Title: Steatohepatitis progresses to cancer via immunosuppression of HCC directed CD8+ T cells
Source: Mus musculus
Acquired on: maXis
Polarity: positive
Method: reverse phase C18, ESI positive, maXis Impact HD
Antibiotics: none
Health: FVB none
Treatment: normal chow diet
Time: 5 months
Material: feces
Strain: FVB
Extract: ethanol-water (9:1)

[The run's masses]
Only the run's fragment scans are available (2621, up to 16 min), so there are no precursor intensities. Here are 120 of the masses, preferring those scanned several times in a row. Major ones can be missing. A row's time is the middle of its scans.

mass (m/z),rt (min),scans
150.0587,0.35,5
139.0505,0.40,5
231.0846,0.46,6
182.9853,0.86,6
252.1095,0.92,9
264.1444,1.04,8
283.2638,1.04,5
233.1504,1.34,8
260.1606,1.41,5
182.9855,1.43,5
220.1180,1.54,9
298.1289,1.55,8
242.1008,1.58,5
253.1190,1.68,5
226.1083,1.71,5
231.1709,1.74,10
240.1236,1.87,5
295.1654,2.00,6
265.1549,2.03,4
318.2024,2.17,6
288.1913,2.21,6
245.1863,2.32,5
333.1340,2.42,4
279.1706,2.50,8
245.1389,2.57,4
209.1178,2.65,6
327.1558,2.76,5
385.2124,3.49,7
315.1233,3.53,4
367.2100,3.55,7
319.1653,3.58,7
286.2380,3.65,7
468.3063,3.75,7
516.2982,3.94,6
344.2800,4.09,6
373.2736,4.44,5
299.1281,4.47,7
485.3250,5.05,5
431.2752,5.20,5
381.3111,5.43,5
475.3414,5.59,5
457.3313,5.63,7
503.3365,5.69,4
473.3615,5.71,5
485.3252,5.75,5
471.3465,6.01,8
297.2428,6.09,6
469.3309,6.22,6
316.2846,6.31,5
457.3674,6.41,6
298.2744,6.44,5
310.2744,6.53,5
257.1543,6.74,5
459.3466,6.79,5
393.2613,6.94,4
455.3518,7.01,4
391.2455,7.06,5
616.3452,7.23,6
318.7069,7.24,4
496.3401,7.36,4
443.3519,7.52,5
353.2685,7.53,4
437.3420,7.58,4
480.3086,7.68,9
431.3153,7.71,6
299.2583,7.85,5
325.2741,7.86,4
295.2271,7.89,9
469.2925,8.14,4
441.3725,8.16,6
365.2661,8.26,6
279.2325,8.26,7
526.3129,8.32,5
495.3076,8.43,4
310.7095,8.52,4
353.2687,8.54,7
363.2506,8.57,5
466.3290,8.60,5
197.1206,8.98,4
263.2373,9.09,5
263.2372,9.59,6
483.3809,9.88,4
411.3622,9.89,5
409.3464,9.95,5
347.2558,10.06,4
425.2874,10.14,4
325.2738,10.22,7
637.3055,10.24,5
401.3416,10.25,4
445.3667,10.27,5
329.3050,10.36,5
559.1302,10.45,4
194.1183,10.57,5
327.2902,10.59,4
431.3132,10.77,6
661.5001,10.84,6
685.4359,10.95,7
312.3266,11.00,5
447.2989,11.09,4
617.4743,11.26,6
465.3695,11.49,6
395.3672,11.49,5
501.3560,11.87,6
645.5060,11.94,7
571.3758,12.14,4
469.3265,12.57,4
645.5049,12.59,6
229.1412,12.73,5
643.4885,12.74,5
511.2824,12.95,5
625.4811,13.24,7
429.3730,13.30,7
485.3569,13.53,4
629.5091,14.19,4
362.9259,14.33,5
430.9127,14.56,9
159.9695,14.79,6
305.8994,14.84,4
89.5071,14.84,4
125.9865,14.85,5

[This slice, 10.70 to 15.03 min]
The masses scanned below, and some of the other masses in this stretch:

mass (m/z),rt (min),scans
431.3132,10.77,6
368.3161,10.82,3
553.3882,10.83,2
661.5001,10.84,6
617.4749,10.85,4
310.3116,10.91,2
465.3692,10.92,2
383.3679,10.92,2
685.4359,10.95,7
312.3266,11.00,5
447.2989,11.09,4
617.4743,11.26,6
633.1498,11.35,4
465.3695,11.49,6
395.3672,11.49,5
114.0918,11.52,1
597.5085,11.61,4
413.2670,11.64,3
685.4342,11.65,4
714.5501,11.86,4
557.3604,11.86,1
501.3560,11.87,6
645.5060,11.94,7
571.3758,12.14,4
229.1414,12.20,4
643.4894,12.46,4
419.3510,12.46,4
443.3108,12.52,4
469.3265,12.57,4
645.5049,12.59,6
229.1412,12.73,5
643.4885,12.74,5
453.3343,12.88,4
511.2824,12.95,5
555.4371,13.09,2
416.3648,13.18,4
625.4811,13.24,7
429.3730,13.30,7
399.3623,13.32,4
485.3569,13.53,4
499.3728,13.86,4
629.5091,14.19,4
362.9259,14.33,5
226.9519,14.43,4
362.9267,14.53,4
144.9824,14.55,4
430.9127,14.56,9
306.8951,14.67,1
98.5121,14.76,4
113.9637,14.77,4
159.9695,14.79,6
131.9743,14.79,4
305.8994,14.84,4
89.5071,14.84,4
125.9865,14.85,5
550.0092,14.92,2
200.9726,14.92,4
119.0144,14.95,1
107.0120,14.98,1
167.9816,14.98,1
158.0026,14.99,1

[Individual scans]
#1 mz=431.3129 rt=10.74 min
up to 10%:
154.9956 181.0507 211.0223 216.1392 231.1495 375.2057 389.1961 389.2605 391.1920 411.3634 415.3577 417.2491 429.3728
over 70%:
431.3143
Best ion formula, uncertain: C25H44NaO4+. Another ion of the same compound would help confirm this.

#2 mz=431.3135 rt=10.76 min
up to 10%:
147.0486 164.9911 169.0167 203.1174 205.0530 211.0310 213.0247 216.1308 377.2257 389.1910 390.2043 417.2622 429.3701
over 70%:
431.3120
Best ion formula, uncertain: C25H44NaO4+. Another ion of the same compound would help confirm this.

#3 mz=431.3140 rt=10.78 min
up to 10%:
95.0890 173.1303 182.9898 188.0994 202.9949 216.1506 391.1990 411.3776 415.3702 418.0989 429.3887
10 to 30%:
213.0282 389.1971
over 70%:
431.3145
Best ion formula, uncertain: C25H44NaO4+. Another ion of the same compound would help confirm this.

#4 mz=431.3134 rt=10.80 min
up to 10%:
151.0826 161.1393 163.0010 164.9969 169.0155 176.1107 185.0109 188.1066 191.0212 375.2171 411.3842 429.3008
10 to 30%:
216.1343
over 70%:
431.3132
Best ion formula, uncertain: C25H44NaO4+. Another ion of the same compound would help confirm this.

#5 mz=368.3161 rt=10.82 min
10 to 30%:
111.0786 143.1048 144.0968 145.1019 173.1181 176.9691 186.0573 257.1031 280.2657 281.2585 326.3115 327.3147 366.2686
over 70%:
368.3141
Fragments with one fitting formula: 173.1181 C9H17O3+, 145.1019 C11H13+.

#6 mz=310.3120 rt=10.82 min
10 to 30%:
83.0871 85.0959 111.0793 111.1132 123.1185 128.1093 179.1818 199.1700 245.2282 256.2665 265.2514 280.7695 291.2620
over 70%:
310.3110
Best ion formula, uncertain: C20H40NO+. This scan alone may not settle the call.

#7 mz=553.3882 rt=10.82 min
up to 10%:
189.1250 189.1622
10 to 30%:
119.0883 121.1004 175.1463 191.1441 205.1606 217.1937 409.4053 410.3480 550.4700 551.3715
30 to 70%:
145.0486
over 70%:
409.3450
Best ion formula, uncertain: C35H53O5+.

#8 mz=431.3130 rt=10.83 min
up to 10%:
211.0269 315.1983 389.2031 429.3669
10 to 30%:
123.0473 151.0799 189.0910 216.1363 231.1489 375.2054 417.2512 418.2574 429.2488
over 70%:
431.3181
No confident match or formula.

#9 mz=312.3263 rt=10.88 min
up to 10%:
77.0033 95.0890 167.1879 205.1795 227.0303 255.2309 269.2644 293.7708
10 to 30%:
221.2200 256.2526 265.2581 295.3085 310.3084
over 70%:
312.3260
Best ion formula, uncertain: C20H42NO+. This scan alone may not settle the call.

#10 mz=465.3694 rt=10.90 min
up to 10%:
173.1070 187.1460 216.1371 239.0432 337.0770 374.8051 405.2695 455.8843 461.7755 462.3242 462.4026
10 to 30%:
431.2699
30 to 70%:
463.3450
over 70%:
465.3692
Best ion formula, uncertain: C30H50NaO2+. Another ion of the same compound would help confirm this.

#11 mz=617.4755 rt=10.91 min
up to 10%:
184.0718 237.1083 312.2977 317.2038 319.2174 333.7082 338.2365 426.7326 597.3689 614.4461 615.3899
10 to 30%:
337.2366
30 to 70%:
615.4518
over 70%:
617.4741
Best ion formula, uncertain: C36H66NaO6+.

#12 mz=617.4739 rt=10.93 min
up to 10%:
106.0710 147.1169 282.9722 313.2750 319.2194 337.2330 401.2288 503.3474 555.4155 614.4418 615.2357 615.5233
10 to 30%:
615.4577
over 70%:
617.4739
Best ion formula, uncertain: C36H66NaO6+. This scan alone may not settle the call.

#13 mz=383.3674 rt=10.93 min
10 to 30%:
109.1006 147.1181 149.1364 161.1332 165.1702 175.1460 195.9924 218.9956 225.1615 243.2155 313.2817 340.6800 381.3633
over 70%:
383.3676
Best ion formula, uncertain: C28H47+. This scan alone may not settle the call.

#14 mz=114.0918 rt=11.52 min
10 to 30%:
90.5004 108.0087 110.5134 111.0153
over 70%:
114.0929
Best ion formula, uncertain: C6H12NO+. Another ion of the same compound would help confirm this.

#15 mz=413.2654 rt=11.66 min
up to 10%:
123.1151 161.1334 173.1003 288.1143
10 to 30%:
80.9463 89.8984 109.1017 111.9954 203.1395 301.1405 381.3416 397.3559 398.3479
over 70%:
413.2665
Best ion formula, uncertain: C24H38NaO4+. This scan alone may not settle the call.

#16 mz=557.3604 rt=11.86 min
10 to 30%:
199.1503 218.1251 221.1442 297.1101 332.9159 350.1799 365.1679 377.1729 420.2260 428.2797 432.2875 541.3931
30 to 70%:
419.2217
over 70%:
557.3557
Unknown.

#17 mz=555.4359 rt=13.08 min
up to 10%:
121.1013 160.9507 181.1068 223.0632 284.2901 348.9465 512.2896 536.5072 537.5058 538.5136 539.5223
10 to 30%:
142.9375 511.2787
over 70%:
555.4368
Fragments with one fitting formula: 121.1013 C9H13+.

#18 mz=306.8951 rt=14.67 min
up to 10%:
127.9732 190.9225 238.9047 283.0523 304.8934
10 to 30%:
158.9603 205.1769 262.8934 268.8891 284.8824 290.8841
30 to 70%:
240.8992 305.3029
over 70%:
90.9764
Reads as inorganic or metal-containing ion.

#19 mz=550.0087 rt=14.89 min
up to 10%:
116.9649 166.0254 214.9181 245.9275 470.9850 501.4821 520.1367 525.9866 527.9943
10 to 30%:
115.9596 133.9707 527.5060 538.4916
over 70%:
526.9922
Reads as inorganic or metal-containing ion.

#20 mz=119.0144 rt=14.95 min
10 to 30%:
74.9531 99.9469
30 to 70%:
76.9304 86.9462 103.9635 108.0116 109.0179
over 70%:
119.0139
Reads as inorganic or metal-containing ion.

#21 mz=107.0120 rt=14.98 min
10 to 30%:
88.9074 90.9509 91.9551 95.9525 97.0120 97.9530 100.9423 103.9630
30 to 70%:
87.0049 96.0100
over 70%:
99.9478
Reads as inorganic or metal-containing ion.

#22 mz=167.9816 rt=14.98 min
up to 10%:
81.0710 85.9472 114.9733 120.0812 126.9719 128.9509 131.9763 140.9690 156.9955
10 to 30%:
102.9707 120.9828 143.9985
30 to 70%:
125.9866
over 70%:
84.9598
Reads as inorganic or metal-containing ion.

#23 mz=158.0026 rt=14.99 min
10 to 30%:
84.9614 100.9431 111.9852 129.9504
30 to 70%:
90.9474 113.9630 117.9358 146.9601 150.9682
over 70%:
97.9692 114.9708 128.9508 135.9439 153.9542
Reads as inorganic or metal-containing ion.

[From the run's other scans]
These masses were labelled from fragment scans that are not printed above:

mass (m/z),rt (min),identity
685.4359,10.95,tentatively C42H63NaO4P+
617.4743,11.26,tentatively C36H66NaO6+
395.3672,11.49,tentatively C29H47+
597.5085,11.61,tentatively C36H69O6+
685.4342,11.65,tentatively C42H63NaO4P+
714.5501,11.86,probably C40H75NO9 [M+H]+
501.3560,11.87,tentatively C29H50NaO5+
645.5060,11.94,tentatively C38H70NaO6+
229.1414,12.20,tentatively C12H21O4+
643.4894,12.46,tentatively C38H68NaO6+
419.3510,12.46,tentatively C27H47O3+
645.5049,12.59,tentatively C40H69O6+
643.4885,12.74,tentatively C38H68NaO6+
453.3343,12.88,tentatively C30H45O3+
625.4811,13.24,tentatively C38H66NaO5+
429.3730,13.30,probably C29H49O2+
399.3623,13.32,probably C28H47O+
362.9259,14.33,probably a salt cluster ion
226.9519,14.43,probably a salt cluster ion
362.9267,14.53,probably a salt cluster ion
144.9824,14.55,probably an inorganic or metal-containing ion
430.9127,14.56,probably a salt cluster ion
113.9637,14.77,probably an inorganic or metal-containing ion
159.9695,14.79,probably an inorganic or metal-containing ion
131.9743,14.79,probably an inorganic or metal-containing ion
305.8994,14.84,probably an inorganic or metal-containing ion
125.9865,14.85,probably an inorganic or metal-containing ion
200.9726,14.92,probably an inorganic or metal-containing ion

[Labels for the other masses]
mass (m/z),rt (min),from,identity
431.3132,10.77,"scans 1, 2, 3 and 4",tentatively C25H44NaO4+
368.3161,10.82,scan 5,no label
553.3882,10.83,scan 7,tentatively C35H53O5+
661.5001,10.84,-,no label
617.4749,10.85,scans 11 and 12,tentatively C36H66NaO6+
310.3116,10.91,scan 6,tentatively C20H40NO+
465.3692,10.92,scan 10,tentatively C30H50NaO2+
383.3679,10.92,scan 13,tentatively C28H47+
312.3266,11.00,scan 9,tentatively C20H42NO+
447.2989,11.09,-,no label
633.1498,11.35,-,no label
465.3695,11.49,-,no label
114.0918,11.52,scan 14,tentatively C6H12NO+
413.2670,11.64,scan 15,tentatively C24H38NaO4+
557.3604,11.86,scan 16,no label
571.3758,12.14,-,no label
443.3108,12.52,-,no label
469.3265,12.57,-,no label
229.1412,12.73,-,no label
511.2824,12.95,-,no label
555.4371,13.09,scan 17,no label
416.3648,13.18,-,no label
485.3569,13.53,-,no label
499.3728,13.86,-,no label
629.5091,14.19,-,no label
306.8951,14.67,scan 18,probably an inorganic or metal-containing ion
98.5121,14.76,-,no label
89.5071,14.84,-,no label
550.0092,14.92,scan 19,probably an inorganic or metal-containing ion
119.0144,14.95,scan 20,probably an inorganic or metal-containing ion
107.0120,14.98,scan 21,probably an inorganic or metal-containing ion
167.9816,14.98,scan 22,probably an inorganic or metal-containing ion
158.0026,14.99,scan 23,probably an inorganic or metal-containing ion